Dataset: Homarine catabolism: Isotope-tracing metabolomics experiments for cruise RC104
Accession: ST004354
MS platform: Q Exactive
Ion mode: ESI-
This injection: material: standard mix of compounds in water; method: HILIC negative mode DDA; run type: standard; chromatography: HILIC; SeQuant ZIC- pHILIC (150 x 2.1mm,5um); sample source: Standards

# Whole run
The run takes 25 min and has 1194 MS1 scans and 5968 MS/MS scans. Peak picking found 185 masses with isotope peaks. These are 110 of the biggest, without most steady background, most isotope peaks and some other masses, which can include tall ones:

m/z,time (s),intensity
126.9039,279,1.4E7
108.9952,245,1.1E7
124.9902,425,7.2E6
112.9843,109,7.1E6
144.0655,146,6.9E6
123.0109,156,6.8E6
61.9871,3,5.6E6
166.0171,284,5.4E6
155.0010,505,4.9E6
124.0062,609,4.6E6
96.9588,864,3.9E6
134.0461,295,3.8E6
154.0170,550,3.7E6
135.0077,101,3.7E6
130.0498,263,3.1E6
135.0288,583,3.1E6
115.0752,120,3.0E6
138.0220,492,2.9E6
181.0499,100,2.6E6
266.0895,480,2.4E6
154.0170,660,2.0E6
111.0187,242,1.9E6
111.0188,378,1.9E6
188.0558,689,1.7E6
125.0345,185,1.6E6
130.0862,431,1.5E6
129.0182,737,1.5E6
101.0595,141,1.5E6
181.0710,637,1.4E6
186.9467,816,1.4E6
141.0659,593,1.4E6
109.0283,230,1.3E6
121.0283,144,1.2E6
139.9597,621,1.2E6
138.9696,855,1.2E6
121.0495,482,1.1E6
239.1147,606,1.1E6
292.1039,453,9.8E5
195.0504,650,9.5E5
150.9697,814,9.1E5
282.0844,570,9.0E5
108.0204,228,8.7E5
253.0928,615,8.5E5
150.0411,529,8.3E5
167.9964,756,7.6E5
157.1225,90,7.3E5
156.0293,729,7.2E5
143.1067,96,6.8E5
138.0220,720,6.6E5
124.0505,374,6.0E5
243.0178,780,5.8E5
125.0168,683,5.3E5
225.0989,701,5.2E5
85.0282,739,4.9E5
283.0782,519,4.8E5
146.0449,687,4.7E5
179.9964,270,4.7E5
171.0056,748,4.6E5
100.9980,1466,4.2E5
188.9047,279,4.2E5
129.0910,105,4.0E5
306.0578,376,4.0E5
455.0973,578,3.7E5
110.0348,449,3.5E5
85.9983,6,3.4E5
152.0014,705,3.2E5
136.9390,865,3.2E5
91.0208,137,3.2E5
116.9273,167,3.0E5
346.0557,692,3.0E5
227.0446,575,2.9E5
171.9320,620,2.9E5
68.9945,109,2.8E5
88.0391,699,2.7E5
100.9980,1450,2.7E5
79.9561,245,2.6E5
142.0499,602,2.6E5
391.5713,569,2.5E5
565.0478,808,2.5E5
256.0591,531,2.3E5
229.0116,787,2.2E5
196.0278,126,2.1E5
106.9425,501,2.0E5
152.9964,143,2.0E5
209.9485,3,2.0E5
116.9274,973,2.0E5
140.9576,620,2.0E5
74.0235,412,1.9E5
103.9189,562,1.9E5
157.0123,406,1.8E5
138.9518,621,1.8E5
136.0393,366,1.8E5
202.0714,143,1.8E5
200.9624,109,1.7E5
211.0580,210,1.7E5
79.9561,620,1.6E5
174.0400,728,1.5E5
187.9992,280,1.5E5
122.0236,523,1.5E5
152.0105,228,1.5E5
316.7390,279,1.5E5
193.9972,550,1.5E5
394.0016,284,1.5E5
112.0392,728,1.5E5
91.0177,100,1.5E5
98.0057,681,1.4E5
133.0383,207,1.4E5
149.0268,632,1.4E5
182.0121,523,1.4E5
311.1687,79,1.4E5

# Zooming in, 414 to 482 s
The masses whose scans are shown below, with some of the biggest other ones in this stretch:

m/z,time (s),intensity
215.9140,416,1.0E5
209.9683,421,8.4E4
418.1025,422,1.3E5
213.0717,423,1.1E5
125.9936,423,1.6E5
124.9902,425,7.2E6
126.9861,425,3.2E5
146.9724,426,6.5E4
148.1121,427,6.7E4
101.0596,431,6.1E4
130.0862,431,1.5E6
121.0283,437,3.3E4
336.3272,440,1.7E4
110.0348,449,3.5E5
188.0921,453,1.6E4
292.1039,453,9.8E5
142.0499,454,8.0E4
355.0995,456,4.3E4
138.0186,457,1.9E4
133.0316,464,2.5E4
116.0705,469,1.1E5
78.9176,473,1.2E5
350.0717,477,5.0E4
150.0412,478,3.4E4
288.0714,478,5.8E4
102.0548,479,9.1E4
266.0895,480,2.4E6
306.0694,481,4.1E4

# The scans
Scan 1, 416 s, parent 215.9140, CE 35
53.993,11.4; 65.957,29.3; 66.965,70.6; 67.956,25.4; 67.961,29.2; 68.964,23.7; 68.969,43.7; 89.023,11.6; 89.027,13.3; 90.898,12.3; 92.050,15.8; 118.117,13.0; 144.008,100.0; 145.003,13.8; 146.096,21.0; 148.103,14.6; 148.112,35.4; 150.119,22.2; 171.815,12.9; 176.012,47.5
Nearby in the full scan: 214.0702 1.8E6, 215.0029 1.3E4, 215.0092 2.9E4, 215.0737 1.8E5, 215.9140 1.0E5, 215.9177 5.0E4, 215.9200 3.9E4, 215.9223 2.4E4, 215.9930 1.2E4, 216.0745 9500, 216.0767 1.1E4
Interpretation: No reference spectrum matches. No formula scored well. The spectrum may be mixed.

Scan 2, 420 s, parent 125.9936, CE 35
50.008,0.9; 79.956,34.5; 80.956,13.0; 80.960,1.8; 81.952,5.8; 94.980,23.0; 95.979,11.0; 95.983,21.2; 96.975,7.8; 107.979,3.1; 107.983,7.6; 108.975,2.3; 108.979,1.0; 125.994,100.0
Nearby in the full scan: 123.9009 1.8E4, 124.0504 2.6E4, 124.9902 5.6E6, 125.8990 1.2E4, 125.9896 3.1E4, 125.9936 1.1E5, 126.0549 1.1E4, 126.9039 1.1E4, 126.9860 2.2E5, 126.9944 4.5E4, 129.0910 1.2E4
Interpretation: Reads as inorganic or metal-containing ion. Estimated probability 0.80.

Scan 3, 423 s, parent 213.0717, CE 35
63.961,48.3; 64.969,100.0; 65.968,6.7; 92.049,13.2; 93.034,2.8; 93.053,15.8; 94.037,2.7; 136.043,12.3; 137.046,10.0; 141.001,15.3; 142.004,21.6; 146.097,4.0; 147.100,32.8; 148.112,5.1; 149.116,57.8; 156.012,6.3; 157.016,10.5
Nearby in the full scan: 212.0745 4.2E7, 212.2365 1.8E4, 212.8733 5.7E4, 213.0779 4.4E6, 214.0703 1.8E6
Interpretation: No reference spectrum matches. No formula scored well. The spectrum may be mixed.

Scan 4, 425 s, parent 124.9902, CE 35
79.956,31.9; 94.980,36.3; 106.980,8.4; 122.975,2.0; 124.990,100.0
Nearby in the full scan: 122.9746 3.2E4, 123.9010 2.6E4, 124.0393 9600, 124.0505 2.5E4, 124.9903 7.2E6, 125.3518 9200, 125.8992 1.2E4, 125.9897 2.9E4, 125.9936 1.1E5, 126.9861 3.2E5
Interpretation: Reads as inorganic or metal-containing ion. Estimated probability 0.80.

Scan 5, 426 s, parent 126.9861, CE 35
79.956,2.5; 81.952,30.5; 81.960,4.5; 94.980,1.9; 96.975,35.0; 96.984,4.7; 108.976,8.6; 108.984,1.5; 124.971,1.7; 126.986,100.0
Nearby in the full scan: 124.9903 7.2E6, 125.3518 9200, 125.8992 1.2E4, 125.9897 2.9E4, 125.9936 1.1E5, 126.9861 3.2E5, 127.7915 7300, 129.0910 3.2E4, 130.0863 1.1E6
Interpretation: Reads as inorganic or metal-containing ion. Estimated probability 0.80.

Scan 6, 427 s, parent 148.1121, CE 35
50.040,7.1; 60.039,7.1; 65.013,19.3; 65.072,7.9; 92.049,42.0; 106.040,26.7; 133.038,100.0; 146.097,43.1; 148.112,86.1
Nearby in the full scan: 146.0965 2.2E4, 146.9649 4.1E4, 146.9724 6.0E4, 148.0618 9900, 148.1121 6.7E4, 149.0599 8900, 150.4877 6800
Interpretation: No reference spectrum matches. No formula scored well. Neutral losses: C4H8 to 92.049. Fragments with one fitting formula: 92.049 C6H6N-.

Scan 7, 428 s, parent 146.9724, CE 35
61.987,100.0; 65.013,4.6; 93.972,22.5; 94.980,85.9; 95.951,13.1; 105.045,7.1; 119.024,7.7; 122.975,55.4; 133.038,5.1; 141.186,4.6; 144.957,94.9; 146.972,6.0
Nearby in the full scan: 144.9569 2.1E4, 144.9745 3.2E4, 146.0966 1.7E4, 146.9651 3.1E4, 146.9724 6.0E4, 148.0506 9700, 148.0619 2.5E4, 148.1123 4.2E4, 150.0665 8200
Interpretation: Reads as inorganic or metal-containing ion. Estimated probability 0.65.

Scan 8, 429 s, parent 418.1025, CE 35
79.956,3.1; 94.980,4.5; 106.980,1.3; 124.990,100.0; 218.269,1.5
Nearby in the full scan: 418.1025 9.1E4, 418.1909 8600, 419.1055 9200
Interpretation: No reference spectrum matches. Candidate ion formulas, none certain: C13H24NO12S- 0.33.

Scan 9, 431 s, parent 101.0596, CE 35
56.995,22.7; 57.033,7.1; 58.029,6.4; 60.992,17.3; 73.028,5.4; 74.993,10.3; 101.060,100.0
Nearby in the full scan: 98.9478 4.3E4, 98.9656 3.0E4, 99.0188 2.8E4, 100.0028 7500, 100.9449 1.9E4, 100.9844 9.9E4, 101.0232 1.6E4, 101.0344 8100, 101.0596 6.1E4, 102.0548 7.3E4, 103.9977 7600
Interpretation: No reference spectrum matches. No formula scored well. Fragments with one fitting formula: 73.028 C3H5O2-, 57.033 C3H5O-. The spectrum may be mixed.

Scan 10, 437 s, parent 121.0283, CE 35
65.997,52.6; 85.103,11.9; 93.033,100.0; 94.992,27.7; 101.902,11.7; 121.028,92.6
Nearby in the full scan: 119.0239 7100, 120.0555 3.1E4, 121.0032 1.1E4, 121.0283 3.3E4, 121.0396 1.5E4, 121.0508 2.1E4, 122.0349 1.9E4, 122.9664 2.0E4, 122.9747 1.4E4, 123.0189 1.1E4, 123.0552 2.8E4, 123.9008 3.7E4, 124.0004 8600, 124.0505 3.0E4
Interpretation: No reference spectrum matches. No formula scored well. Neutral losses: CO to 93.033. Fragments with one fitting formula: 93.033 C6H5O-. Possible markers: 93.033 (phenolate). The spectrum may be mixed.

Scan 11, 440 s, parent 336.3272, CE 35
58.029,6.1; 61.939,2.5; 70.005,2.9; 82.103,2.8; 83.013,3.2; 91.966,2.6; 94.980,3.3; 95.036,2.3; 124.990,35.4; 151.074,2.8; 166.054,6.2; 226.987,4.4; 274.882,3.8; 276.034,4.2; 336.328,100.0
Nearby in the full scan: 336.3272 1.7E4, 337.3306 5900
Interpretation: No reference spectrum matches. No formula scored well. Fragments with one fitting formula: 83.013 C4H3O2-, 58.029 C2H4NO-.

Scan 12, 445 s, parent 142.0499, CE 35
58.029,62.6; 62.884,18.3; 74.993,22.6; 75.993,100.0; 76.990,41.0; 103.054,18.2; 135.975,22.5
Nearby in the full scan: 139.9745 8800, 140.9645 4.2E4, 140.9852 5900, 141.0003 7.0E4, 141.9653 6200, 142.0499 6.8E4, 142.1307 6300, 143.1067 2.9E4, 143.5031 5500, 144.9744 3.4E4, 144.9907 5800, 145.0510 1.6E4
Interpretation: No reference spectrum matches. No formula scored well. Fragments with one fitting formula: 58.029 C2H4NO-.

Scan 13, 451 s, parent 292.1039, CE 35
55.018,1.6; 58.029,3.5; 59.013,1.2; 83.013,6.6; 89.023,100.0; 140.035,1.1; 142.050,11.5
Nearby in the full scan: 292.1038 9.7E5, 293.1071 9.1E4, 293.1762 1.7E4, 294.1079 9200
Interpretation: Ion C11H18NO8-, likely [M-H]- of C11H19NO8; structure open. Estimated probability 0.99. Class: Organooxygen compounds.
Possible structures for C11H19NO8 [M-H]- (probability): N-Acetylmuramic acid, CC(=O)NC(C=O)C(OC(C)C(=O)O)C(O)C(O)CO, p=0.75; CC(=O)OC1OC(CO)C(O)C(OC(C)C(=O)O)C1N, p=0.03; other, p=0.22
Peak assignments: 83.013 = C4H3O2-; 89.023 = C3H5O3-; 142.050 = C6H8NO3-

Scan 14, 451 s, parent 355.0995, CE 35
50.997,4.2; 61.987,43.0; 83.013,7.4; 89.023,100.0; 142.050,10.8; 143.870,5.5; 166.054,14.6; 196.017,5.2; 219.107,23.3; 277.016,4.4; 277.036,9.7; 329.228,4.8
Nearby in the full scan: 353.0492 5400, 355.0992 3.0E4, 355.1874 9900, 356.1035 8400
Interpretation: Elutes with scan 13, and together they fit one molecule, C11H19NO8, as [M-H]- there and [M+NO3]- here. Without that clue: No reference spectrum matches. No formula scored well. Fragments with one fitting formula: 89.023 C3H5O3-, 83.013 C4H3O2-. Possible markers: 89.023 (lactate).

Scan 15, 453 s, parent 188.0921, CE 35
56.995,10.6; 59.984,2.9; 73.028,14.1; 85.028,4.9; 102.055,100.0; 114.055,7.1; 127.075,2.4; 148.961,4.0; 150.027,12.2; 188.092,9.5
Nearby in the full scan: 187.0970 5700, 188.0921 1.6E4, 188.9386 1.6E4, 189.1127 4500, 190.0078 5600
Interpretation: Ion C8H14NO4-, likely [M-H]- of C8H15NO4; structure open. Estimated probability 0.98. Class: Carboxylic acids and derivatives.
Possible structures for C8H15NO4 [M-H]- (probability): 3-(2-carboxypropylamino)-2-methylpropanoic acid, CC(CNCC(C)C(=O)O)C(=O)O, p=0.40; methyl 3-[(3-methoxy-3-oxopropyl)amino]propanoate, COC(=O)CCNCCC(=O)OC, p=0.05; other, p=0.55
Peak assignments: 73.028 = C3H5O2-; 85.028 = C4H5O2-; 102.055 = C4H8NO2-; 114.055 = C5H8NO2-; 188.092 = C8H14NO4- (precursor)

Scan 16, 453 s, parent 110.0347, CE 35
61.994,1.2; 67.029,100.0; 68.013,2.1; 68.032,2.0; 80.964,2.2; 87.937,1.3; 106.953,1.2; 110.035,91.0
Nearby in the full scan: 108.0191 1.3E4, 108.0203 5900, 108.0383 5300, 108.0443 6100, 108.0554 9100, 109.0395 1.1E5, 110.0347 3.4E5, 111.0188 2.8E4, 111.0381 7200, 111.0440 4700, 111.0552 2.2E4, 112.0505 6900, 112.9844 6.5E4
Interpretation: Ion C4H4N3O-, likely [M-H]- of C4H5N3O; structure open. Estimated probability 0.91.
Peak assignments: 67.029 = C3H3N2-; 110.035 = C4H4N3O- (precursor)

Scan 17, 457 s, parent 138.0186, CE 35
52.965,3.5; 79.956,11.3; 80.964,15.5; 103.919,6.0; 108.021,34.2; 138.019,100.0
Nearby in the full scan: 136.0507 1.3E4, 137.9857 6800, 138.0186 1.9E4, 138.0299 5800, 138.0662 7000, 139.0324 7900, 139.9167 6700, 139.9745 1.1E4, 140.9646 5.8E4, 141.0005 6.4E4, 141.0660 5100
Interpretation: Reads as inorganic or metal-containing ion. Estimated probability 0.65. The spectrum may be mixed.

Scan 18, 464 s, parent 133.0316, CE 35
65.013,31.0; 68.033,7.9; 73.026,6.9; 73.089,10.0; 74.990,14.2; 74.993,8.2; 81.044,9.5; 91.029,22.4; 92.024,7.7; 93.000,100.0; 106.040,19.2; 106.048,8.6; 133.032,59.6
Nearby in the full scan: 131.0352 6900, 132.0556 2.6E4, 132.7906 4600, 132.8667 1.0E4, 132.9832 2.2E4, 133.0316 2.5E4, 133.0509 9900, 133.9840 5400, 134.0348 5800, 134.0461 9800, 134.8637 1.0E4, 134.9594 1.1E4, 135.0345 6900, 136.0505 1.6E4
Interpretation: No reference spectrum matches. No formula scored well. The spectrum may be mixed.

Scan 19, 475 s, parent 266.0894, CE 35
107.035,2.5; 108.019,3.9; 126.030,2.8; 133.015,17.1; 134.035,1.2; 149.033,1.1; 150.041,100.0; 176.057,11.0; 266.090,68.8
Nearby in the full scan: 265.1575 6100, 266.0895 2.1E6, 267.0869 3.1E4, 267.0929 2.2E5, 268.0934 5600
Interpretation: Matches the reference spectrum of 2'-Deoxyguanosine. Formula C10H13N5O4, ion [M-H]-, structure Nc1nc2c(ncn2C2CC(O)C(CO)O2)c(=O)[nH]1.
Peak assignments: 107.035 = C4H3N4-; 108.019 = C4H2N3O-; 134.035 = C6H4N3O-; 149.033 = C7H5N2O2-; 150.041 = C5H4N5O- (*n1cnc2c(=O)[nH]c(N)nc21); 176.057 = C9H8N2O2-•; 266.090 = C10H12N5O4- (precursor)

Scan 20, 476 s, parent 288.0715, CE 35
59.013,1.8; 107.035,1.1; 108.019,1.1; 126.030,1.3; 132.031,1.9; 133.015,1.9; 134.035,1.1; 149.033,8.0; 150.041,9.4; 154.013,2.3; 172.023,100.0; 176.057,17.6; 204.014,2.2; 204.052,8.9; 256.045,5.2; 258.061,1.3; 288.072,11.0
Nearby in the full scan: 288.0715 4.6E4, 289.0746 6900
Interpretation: Elutes with scan 19, and together they fit one molecule, C10H13N5O4, as [M-H]- there and [M+Na-2H]- here. Likely 2'-Deoxyguanosine, N=c1nc(O)c2ncn(C3CC(O)C(CO)O3)c2[nH]1 (C10H13N5O4, [M+Na-2H]-). Estimated probability 0.75. Class: Purine nucleosides. This ion alone may not settle the call.
Peak assignments: 149.033 = C7H5N2O2-; 150.041 = C5H4N5O- (*n1cnc2c(O)nc(=N)[nH]c21); 172.023 = C7H5N2NaO2-•; 176.057 = C9H8N2O2-•; 288.072 = C10H11N5NaO4- (precursor)

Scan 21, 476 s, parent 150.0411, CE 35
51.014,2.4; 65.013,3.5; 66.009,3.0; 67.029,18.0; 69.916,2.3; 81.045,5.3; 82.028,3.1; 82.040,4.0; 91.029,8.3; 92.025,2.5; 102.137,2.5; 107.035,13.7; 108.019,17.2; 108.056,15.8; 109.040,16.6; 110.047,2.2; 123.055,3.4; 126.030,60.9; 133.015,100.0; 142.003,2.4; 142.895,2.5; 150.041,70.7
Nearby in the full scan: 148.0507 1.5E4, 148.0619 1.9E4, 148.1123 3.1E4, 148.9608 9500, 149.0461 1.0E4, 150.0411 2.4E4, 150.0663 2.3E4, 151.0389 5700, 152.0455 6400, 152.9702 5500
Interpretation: Elutes with scan 19, which has this ion among its fragments, so it may be a piece broken off in the ion source. From this scan alone: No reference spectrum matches. No formula scored well. Neutral losses: HNCO to 107.035. Fragments with one fitting formula: 109.040 C5H5N2O-, 108.019 C4H2N3O-, 107.035 C4H3N4-, 91.029 C5H3N2-, 81.045 C4H5N2-, 67.029 C3H3N2-.

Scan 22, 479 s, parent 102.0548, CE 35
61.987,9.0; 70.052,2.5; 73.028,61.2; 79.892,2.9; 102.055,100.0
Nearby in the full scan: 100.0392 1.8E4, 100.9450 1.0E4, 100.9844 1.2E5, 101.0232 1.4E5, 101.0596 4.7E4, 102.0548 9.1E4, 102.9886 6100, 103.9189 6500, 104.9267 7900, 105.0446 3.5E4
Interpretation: Ion formula C4H8NO2-; adduct and structure open. Estimated probability 0.92.
Peak assignments: 73.028 = C3H5O2-; 102.055 = C4H8NO2- (precursor)

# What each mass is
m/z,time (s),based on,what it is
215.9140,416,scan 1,not assigned
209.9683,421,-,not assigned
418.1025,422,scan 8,not assigned
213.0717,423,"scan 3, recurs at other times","not assigned (perhaps background, or a peak's tail)"
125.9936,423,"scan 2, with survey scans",probably an isotope peak of 124.9902
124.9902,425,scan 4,probably an inorganic or metal-containing ion
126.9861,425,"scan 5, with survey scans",probably an isotope peak of 124.9902
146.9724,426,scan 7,probably an inorganic or metal-containing ion
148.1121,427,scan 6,not assigned
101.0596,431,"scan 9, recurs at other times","not assigned (perhaps background, or a peak's tail)"
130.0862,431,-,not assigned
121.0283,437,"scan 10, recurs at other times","not assigned (perhaps background, or a peak's tail)"
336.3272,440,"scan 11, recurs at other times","not assigned (perhaps background, or a peak's tail)"
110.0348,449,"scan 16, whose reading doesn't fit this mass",not assigned
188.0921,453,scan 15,probably C8H15NO4 [M-H]-
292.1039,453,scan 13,probably C11H19NO8 [M-H]-
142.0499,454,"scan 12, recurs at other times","not assigned (perhaps background, or a peak's tail)"
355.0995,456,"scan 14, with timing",probably [M+NO3]- of the molecule that gives 292.1039 (C11H19NO8)
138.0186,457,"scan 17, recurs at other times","probably an inorganic or metal-containing ion (perhaps background, or a peak's tail)"
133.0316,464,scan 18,not assigned
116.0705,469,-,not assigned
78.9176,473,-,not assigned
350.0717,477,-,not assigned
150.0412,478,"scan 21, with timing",probably an in-source fragment of the molecule that gives 266.0895 (putatively 2'-Deoxyguanosine)
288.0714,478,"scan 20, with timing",probably [M+Na-2H]- of the molecule that gives 266.0895 (putatively 2'-Deoxyguanosine)
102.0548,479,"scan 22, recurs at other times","C4H8NO2- (perhaps background, or a peak's tail)"
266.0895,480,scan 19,"putatively 2'-Deoxyguanosine, C10H13N5O4 [M-H]-"
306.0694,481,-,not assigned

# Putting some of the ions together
- At 453 s, 2 masses probably come from one molecule, C11H19NO8: 292.1039 [M-H]- and 355.0995 [M+NO3]-.
- At 480 s, 3 masses probably come from one molecule, putatively 2'-Deoxyguanosine (C10H13N5O4): 266.0895 [M-H]-, 288.0714 [M+Na-2H]- and 150.0412 fragment.